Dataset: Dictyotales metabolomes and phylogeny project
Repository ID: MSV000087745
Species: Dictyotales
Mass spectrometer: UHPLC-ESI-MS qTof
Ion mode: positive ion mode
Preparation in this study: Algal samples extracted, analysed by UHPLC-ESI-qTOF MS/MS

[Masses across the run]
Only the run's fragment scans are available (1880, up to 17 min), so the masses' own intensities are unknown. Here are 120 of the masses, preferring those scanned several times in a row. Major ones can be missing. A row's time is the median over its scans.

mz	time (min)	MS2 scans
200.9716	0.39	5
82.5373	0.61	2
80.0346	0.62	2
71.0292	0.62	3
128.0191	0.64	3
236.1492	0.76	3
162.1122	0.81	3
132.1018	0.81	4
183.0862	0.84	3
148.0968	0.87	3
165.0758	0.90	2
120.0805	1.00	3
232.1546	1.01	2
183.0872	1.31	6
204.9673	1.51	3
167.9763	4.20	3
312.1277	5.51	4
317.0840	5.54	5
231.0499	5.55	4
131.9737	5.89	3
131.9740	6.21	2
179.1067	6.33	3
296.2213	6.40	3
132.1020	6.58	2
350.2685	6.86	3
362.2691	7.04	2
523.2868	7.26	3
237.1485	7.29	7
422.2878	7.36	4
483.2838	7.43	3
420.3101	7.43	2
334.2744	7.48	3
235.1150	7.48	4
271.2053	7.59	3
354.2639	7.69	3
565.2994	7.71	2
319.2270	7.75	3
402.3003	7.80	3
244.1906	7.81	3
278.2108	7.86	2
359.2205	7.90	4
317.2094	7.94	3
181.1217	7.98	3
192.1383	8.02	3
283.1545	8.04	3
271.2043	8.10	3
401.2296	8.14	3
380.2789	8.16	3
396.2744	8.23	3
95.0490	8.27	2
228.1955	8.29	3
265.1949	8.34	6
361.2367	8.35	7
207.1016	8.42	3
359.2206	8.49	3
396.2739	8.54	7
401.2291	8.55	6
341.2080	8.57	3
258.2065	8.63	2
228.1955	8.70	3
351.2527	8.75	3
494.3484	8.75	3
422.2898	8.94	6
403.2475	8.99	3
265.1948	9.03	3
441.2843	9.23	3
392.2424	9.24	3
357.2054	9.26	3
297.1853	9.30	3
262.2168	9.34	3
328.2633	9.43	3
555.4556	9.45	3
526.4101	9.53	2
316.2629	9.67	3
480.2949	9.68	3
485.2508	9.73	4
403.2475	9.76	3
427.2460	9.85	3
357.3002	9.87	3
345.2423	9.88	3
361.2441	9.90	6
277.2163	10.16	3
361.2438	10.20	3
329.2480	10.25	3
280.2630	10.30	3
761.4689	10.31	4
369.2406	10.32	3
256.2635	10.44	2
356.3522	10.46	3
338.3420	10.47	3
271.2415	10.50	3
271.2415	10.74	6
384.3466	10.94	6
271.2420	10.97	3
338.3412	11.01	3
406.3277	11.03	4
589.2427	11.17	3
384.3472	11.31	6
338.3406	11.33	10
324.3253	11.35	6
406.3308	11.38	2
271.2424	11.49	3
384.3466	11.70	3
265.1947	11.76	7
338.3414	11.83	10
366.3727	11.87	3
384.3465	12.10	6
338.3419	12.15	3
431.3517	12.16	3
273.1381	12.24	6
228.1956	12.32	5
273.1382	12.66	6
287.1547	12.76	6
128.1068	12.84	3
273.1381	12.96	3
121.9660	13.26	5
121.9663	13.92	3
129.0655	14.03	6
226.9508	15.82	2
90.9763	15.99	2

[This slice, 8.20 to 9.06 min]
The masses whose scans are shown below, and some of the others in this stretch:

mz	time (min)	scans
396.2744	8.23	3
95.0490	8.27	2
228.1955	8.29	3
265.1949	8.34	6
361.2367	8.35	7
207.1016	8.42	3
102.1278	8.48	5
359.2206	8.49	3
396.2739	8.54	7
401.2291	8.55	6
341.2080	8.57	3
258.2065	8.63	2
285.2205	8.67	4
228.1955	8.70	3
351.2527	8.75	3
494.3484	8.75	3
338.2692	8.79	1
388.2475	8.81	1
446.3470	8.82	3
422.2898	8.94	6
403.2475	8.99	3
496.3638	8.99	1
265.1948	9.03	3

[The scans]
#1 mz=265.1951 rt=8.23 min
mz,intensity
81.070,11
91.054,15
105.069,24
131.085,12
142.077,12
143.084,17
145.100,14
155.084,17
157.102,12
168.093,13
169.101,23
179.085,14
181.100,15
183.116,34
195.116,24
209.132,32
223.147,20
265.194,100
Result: The ion is C20H25+.
Assigned peaks:
- 265.194 = C20H25+ precursor
- 223.147 = C17H19+ (loss of C3H6)
- 209.132 = C16H17+ (loss of C4H8)
- 195.116 = C15H15+ (loss of C5H10)
- 183.116 = C14H15+ (loss of C6H10)
- 181.100 = C14H13+ (loss of C6H12)
- 179.085 = C14H11+ (loss of C6H14)
- 169.101 = C13H13+ (loss of C7H12)
- 168.093 = C13H12+•
- 157.102 = C12H13+ (loss of C8H12)
- 145.100 = C11H13+ (loss of C9H12)
- 143.084 = C11H11+ (loss of C9H14)
- 142.077 = C11H10+•
- 131.085 = C10H11+ (loss of C10H14)
- 105.069 = C8H9+ (loss of C12H16)
- 91.054 = C7H7+ (loss of C13H18)
- 81.070 = C6H9+ (loss of C14H16)

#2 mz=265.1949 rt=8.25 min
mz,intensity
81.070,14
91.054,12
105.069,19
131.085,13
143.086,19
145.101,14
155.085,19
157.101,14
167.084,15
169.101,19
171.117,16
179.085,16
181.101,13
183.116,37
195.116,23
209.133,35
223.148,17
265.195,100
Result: The ion is C20H25+.
Assigned peaks:
- 265.195 = C20H25+ precursor
- 223.148 = C17H19+ (loss of C3H6)
- 209.133 = C16H17+ (loss of C4H8)
- 195.116 = C15H15+ (loss of C5H10)
- 183.116 = C14H15+ (loss of C6H10)
- 181.101 = C14H13+ (loss of C6H12)
- 179.085 = C14H11+ (loss of C6H14)
- 171.117 = C13H15+ (loss of C7H10)
- 169.101 = C13H13+ (loss of C7H12)
- 157.101 = C12H13+ (loss of C8H12)
- 155.085 = C12H11+ (loss of C8H14)
- 145.101 = C11H13+ (loss of C9H12)
- 143.086 = C11H11+ (loss of C9H14)
- 131.085 = C10H11+ (loss of C10H14)
- 105.069 = C8H9+ (loss of C12H16)
- 91.054 = C7H7+ (loss of C13H18)
- 81.070 = C6H9+ (loss of C14H16)

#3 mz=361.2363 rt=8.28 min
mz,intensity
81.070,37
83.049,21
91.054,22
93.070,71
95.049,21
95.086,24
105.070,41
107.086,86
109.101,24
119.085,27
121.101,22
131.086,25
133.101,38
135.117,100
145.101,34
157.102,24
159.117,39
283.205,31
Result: The ion is C22H33O4+.
Assigned peaks:
- 283.205 = C20H27O+ (loss of C2H6O3)
- 159.117 = C12H15+
- 157.102 = C12H13+
- 145.101 = C11H13+
- 135.117 = C10H15+
- 133.101 = C10H13+
- 131.086 = C10H11+
- 121.101 = C9H13+
- 119.085 = C9H11+
- 109.101 = C8H13+
- 107.086 = C8H11+
- 105.070 = C8H9+
- 95.086 = C7H11+
- 95.049 = C6H7O+
- 93.070 = C7H9+
- 91.054 = C7H7+
- 83.049 = C5H7O+
- 81.070 = C6H9+

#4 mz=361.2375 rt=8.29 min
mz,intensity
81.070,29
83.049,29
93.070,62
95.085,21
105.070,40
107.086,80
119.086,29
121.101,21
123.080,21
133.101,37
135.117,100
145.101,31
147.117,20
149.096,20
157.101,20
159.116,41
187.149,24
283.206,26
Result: The ion is C22H33O4+.
Assigned peaks:
- 283.206 = C20H27O+ (loss of C2H6O3)
- 187.149 = C14H19+ (loss of C8H14O4)
- 159.116 = C12H15+
- 157.101 = C12H13+
- 149.096 = C10H13O+
- 147.117 = C11H15+
- 145.101 = C11H13+
- 135.117 = C10H15+
- 133.101 = C10H13+
- 123.080 = C8H11O+
- 121.101 = C9H13+
- 119.086 = C9H11+
- 107.086 = C8H11+
- 105.070 = C8H9+
- 95.085 = C7H11+
- 93.070 = C7H9+
- 83.049 = C5H7O+
- 81.070 = C6H9+

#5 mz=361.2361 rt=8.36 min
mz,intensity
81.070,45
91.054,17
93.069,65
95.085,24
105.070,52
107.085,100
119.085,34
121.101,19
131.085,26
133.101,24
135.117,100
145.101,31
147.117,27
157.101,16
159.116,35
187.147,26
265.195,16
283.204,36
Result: The ion is C22H33O4+.
Assigned peaks:
- 283.204 = C20H27O+ (loss of C2H6O3)
- 265.195 = C20H25+
- 187.147 = C14H19+ (loss of C8H14O4)
- 159.116 = C12H15+
- 157.101 = C12H13+
- 147.117 = C11H15+
- 145.101 = C11H13+
- 135.117 = C10H15+
- 133.101 = C10H13+
- 131.085 = C10H11+
- 121.101 = C9H13+
- 119.085 = C9H11+
- 107.085 = C8H11+
- 105.070 = C8H9+
- 95.085 = C7H11+
- 93.069 = C7H9+
- 91.054 = C7H7+
- 81.070 = C6H9+

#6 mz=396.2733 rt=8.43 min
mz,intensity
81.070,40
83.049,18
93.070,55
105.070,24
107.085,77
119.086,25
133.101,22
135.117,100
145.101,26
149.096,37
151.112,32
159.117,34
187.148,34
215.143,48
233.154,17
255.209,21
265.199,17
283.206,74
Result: C22H38NO5+; most likely C22H34O5 as [M+NH4]+. No structure assigned. Class: Prenol lipids.
Assigned peaks:
- 283.206 = C20H27O+
- 265.199 = C13H29O5+ (loss of C9H9N)
- 255.209 = C19H27+
- 233.154 = C15H21O2+ (loss of C7H17NO3)
- 215.143 = C15H19O+
- 187.148 = C14H19+
- 159.117 = C12H15+
- 151.112 = C10H15O+
- 149.096 = C10H13O+
- 145.101 = C11H13+
- 135.117 = C10H15+
- 133.101 = C10H13+
- 119.086 = C9H11+
- 107.085 = C8H11+
- 105.070 = C8H9+
- 93.070 = C7H9+
- 83.049 = C5H7O+
- 81.070 = C6H9+

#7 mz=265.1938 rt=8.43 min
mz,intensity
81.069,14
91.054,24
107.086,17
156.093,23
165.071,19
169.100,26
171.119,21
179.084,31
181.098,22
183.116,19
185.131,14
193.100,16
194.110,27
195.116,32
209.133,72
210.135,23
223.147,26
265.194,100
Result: Tentative composition C20H25+. A better scan would help confirm this.
Assigned peaks:
- 265.194 = C20H25+ precursor
- 223.147 = C17H19+ (loss of C3H6)
- 209.133 = C16H17+ (loss of C4H8)
- 195.116 = C15H15+ (loss of C5H10)
- 194.110 = C15H14+•
- 193.100 = C15H13+ (loss of C5H12)
- 183.116 = C14H15+ (loss of C6H10)
- 179.084 = C14H11+ (loss of C6H14)
- 169.100 = C13H13+ (loss of C7H12)
- 156.093 = C12H12+•
- 107.086 = C8H11+ (loss of C12H14)
- 91.054 = C7H7+ (loss of C13H18)
- 81.069 = C6H9+ (loss of C14H16)

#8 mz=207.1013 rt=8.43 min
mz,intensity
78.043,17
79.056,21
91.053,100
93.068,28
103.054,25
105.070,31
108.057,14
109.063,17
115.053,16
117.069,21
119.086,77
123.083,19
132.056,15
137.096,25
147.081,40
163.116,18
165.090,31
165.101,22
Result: The ion is C12H15O3+.
Assigned peaks:
- 165.090 = C10H13O2+ (loss of C2H2O)
- 147.081 = C10H11O+ (loss of C2H4O2)
- 137.096 = C9H13O+ (loss of C3H2O2)
- 132.056 = C9H8O+•
- 119.086 = C9H11+ (loss of C3H4O3)
- 115.053 = C9H7+ (loss of C3H8O3)
- 108.057 = C7H8O+•
- 105.070 = C8H9+ (loss of C4H6O3)
- 103.054 = C8H7+ (loss of C4H8O3)
- 91.053 = C7H7+ (loss of C5H8O3)

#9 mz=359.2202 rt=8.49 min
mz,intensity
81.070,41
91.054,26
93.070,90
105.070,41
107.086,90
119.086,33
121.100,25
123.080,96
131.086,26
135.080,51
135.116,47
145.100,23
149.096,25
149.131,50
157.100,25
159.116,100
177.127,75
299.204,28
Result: The ion is C22H31O4+.
Assigned peaks:
- 177.127 = C12H17O+ (loss of C10H14O3)
- 159.116 = C12H15+
- 157.100 = C12H13+
- 149.131 = C11H17+
- 149.096 = C10H13O+
- 145.100 = C11H13+
- 135.116 = C10H15+
- 135.080 = C9H11O+
- 131.086 = C10H11+
- 123.080 = C8H11O+
- 121.100 = C9H13+
- 119.086 = C9H11+
- 107.086 = C8H11+
- 105.070 = C8H9+
- 93.070 = C7H9+
- 91.054 = C7H7+
- 81.070 = C6H9+

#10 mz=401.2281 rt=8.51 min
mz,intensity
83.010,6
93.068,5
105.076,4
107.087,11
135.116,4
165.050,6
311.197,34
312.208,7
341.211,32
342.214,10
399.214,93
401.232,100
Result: Elutes with scan 6, and the two masses fit one molecule, C22H34O5, as [M+NH4]+ there and [M+Na]+ here. So this ion is probably C22H34NaO5+.

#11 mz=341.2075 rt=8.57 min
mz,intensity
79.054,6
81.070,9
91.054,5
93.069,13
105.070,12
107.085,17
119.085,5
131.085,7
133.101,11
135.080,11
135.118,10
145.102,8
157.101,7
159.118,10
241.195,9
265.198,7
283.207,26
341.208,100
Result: Tentative composition C20H30NaO3+. Another ion of the same compound would help confirm this.
Assigned peaks:
- 341.208 = C20H30NaO3+ precursor
- 283.207 = C20H27O+
- 241.195 = C18H25+ (loss of C2H5NaO3)
- 159.118 = C12H15+ (loss of C8H15NaO3)
- 157.101 = C12H13+ (loss of C8H17NaO3)
- 145.102 = C11H13+ (loss of C9H17NaO3)
- 135.118 = C10H15+
- 135.080 = C9H11O+
- 133.101 = C10H13+
- 131.085 = C10H11+
- 119.085 = C9H11+
- 107.085 = C8H11+
- 105.070 = C8H9+
- 93.069 = C7H9+
- 91.054 = C7H7+
- 81.070 = C6H9+
- 79.054 = C6H7+

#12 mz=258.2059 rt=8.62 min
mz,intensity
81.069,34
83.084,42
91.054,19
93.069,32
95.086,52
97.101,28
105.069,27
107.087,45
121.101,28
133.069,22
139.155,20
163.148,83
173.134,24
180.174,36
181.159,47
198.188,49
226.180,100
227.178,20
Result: C14H28NO3+; most likely C14H27NO3 as [M+H]+. No structure assigned.
Ranked candidates for C14H27NO3 [M+H]+:
- 14-amino-14-oxotetradecanoic acid, NC(=O)CCCCCCCCCCCCC(=O)O (in silico), p=0.05
- COC(=O)CCCCCCCCCCCC(N)=O (in silico), p=0.04
- N-Lauroylglycine, CCCCCCCCCCCC(=O)NCC(=O)O, p=0.04
- not listed, p=0.87
Assigned peaks:
- 226.180 = C13H24NO2+ (loss of CH4O)
- 181.159 = C12H21O+ (loss of C2H7NO2)
- 180.174 = C12H22N+ (loss of C2H6O3)
- 163.148 = C12H19+
- 121.101 = C9H13+
- 105.069 = C8H9+
- 97.101 = C7H13+ (loss of C7H15NO3)
- 95.086 = C7H11+ (loss of C7H17NO3)
- 93.069 = C7H9+
- 91.054 = C7H7+
- 83.084 = C6H11+ (loss of C8H17NO3)
- 81.069 = C6H9+ (loss of C8H19NO3)

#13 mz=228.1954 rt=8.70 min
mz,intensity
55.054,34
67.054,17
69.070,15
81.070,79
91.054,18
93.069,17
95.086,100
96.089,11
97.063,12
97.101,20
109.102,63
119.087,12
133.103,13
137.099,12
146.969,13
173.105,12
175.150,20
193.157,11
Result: The ion is C13H26NO2+.
Assigned peaks:
- 193.157 = C13H21O+ (loss of H2O + NH3)
- 119.087 = C9H11+
- 109.102 = C8H13+ (loss of C5H13NO2)
- 97.101 = C7H13+ (loss of C6H13NO2)
- 95.086 = C7H11+ (loss of C6H15NO2)
- 93.069 = C7H9+
- 91.054 = C7H7+
- 81.070 = C6H9+ (loss of C7H17NO2)
- 69.070 = C5H9+ (loss of C8H17NO2)
- 67.054 = C5H7+ (loss of C8H19NO2)
- 55.054 = C4H7+ (loss of C9H19NO2)

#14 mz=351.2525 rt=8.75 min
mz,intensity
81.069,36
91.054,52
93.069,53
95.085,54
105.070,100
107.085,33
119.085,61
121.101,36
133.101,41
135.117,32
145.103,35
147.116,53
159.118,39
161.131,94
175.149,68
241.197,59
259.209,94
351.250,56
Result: Tentative composition C21H35O4+.
Assigned peaks:
- 351.250 = C21H35O4+ precursor
- 241.197 = C18H25+
- 175.149 = C13H19+ (loss of C8H16O4)
- 161.131 = C12H17+ (loss of C9H18O4)
- 159.118 = C12H15+ (loss of C9H20O4)
- 147.116 = C11H15+
- 135.117 = C10H15+
- 133.101 = C10H13+
- 121.101 = C9H13+
- 119.085 = C9H11+
- 107.085 = C8H11+
- 105.070 = C8H9+
- 95.085 = C7H11+
- 93.069 = C7H9+
- 91.054 = C7H7+
- 81.069 = C6H9+

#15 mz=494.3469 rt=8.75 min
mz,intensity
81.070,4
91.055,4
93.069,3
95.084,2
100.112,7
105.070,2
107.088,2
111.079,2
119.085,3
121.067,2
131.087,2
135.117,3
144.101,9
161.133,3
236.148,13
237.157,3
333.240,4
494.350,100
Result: lyso-DGTS or lyso-DGTA betaine lipid; LDGTS 18:4; C28H47NO6; [M+H]+.
Assigned peaks:
- 494.350 = C28H48NO6+ precursor
- 333.240 = C21H33O3+ (loss of C7H15NO3)
- 236.148 = C10H22NO5+
- 161.133 = C12H17+
- 144.101 = C7H14NO2+
- 135.117 = C10H15+
- 119.085 = C9H11+
- 105.070 = C8H9+
- 100.112 = C6H14N+
- 93.069 = C7H9+
- 91.055 = C7H7+
- 81.070 = C6H9+

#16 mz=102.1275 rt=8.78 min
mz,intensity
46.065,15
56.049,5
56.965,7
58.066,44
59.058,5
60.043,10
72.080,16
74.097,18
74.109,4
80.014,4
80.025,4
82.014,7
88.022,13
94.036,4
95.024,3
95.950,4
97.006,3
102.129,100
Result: Tentatively Triethylamine, CCN(CC)CC (C6H15N, [M+H]+). Class: Organonitrogen compounds.
Ranked candidates for C6H15N [M+H]+:
- Triethylamine, CCN(CC)CC, p=0.62
- not listed, p=0.38
Assigned peaks:
- 74.097 = C4H12N+ (loss of C2H4)
- 72.080 = C4H10N+ (loss of C2H6)
- 58.066 = C3H8N+ (loss of C3H8)
- 46.065 = C2H8N+ (loss of C4H8)

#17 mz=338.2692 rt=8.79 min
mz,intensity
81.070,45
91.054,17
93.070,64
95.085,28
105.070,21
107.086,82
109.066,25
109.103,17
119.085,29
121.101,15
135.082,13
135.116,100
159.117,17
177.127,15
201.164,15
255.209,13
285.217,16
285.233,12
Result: C20H36NO3+; most likely C20H32O3 as [M+NH4]+. No structure assigned.
Assigned peaks:
- 255.209 = C19H27+
- 177.127 = C12H17O+ (loss of C8H19NO2)
- 159.117 = C12H15+
- 135.116 = C10H15+
- 135.082 = C9H11O+
- 121.101 = C9H13+
- 119.085 = C9H11+
- 107.086 = C8H11+
- 105.070 = C8H9+
- 95.085 = C7H11+
- 93.070 = C7H9+
- 91.054 = C7H7+
- 81.070 = C6H9+

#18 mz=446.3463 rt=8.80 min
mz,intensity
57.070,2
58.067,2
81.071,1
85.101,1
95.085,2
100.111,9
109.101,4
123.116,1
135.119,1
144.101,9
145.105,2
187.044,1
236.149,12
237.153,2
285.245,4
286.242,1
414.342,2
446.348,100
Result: [M+H]+ of LDGTS 14:0, C24H47NO6 (rule-based lipid annotation).
Assigned peaks:
- 446.348 = C24H48NO6+ precursor
- 236.149 = C10H22NO5+
- 144.101 = C7H14NO2+
- 123.116 = C9H15+
- 109.101 = C8H13+
- 100.111 = C6H14N+
- 95.085 = C7H11+
- 85.101 = C6H13+
- 81.071 = C6H9+
- 57.070 = C4H9+

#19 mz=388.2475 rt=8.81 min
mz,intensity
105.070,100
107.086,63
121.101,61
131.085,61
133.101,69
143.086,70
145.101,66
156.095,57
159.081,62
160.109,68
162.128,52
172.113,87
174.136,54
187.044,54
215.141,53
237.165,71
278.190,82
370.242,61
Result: Tentative composition C23H34NO4+.
Assigned peaks:
- 278.190 = C20H24N+
- 237.165 = C18H21+ (loss of C5H13NO4)
- 172.113 = C12H14N+
- 162.128 = C11H16N+
- 159.081 = C11H11O+
- 145.101 = C11H13+
- 143.086 = C11H11+
- 133.101 = C10H13+
- 131.085 = C10H11+
- 121.101 = C9H13+
- 107.086 = C8H11+
- 105.070 = C8H9+

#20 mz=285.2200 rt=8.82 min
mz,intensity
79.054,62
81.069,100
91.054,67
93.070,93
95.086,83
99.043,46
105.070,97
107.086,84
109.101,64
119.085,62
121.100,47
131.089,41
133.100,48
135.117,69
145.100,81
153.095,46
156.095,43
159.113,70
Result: The ion is C20H29O+.
Ranked candidates for C20H28O [M+H]+:
- Lynestrenol, C#CC1(O)CCC2C3CCC4=CCCCC4C3CCC21C, p=0.14
- not listed, p=0.86
Assigned peaks:
- 145.100 = C11H13+ (loss of C9H16O)
- 135.117 = C10H15+ (loss of C10H14O)
- 133.100 = C10H13+ (loss of C10H16O)
- 119.085 = C9H11+ (loss of C11H18O)
- 109.101 = C8H13+ (loss of C12H16O)
- 107.086 = C8H11+ (loss of C12H18O)
- 105.070 = C8H9+ (loss of C12H20O)
- 95.086 = C7H11+ (loss of C13H18O)
- 93.070 = C7H9+ (loss of C13H20O)
- 91.054 = C7H7+ (loss of C13H22O)
- 81.069 = C6H9+
- 79.054 = C6H7+

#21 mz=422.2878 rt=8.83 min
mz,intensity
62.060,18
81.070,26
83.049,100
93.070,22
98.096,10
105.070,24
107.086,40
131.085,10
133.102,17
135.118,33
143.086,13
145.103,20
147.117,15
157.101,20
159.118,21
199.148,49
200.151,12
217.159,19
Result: The ion is C24H40NO5+.
Assigned peaks:
- 217.159 = C15H21O+
- 199.148 = C15H19+
- 157.101 = C12H13+
- 147.117 = C11H15+
- 143.086 = C11H11+
- 135.118 = C10H15+
- 133.102 = C10H13+
- 131.085 = C10H11+
- 107.086 = C8H11+
- 105.070 = C8H9+
- 98.096 = C6H12N+
- 93.070 = C7H9+
- 83.049 = C5H7O+
- 81.070 = C6H9+
- 62.060 = C2H8NO+

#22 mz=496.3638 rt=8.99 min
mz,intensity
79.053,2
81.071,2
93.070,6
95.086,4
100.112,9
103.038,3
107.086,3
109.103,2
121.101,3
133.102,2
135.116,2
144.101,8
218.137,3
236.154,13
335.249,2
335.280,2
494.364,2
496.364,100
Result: Tentative composition C28H50NO6+. A better scan would help confirm this.
Assigned peaks:
- 496.364 = C28H50NO6+ precursor
- 335.280 = C18H39O5+ (loss of C10H11NO)
- 236.154 = C18H20+•
- 218.137 = C10H20NO4+
- 144.101 = C7H14NO2+
- 135.116 = C10H15+
- 133.102 = C10H13+
- 121.101 = C9H13+
- 107.086 = C8H11+
- 103.038 = C4H7O3+
- 100.112 = C6H14N+
- 95.086 = C7H11+
- 93.070 = C7H9+
- 81.071 = C6H9+
- 79.053 = C6H7+

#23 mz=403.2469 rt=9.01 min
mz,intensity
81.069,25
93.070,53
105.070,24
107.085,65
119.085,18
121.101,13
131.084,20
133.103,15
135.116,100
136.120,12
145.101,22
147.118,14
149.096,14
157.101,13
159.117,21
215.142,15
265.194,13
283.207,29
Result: C24H35O5+; most likely C24H34O5 as [M+H]+. No structure assigned.
Assigned peaks:
- 283.207 = C20H27O+ (loss of C4H8O4)
- 265.194 = C20H25+ (loss of C4H10O5)
- 215.142 = C15H19O+ (loss of C9H16O4)
- 159.117 = C12H15+
- 157.101 = C12H13+
- 149.096 = C10H13O+
- 147.118 = C11H15+
- 145.101 = C11H13+
- 135.116 = C10H15+
- 121.101 = C9H13+
- 119.085 = C9H11+
- 107.085 = C8H11+
- 105.070 = C8H9+
- 93.070 = C7H9+
- 81.069 = C6H9+

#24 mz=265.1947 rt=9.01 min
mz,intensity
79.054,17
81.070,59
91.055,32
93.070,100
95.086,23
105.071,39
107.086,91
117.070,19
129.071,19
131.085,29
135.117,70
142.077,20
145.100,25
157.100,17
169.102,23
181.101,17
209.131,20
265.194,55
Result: Tentative composition C20H25+.
Assigned peaks:
- 265.194 = C20H25+ precursor
- 209.131 = C16H17+ (loss of C4H8)
- 181.101 = C14H13+ (loss of C6H12)
- 169.102 = C13H13+ (loss of C7H12)
- 157.100 = C12H13+ (loss of C8H12)
- 145.100 = C11H13+ (loss of C9H12)
- 142.077 = C11H10+•
- 135.117 = C10H15+ (loss of C10H10)
- 131.085 = C10H11+ (loss of C10H14)
- 129.071 = C10H9+ (loss of C10H16)
- 117.070 = C9H9+ (loss of C11H16)
- 107.086 = C8H11+ (loss of C12H14)
- 105.071 = C8H9+ (loss of C12H16)
- 95.086 = C7H11+ (loss of C13H14)
- 93.070 = C7H9+ (loss of C13H16)
- 91.055 = C7H7+ (loss of C13H18)
- 81.070 = C6H9+ (loss of C14H16)
- 79.054 = C6H7+ (loss of C14H18)

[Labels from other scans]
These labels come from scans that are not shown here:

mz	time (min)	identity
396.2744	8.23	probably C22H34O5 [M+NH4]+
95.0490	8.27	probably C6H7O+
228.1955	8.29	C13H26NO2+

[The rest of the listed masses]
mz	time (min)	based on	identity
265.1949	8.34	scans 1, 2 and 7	C20H25+
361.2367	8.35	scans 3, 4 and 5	C22H33O4+
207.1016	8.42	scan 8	C12H15O3+
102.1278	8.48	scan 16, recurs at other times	tentatively Triethylamine, C6H15N [M+H]+, usually a lab contaminant (perhaps background, or a peak's tail)
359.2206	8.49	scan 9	C22H31O4+
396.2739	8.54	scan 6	probably C22H34O5 [M+NH4]+
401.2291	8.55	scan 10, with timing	probably [M+Na]+ of the molecule that gives 396.2739 (C22H34O5)
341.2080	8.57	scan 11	tentatively C20H30NaO3+
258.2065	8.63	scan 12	probably C14H27NO3 [M+H]+
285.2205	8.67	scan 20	C20H29O+
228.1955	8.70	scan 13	C13H26NO2+
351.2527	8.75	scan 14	tentatively C21H35O4+
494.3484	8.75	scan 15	LDGTS 18:4, C28H47NO6 [M+H]+
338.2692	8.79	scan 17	probably C20H32O3 [M+NH4]+
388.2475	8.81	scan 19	tentatively C23H34NO4+
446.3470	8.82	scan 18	LDGTS 14:0, C24H47NO6 [M+H]+
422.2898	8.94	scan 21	C24H40NO5+
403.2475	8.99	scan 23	probably C24H34O5 [M+H]+
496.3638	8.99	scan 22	tentatively C28H50NO6+
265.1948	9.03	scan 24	tentatively C20H25+

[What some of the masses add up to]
- At 8.54 min, 2 masses probably come from one molecule, C22H34O5: 396.2739 [M+NH4]+ and 401.2291 [M+Na]+.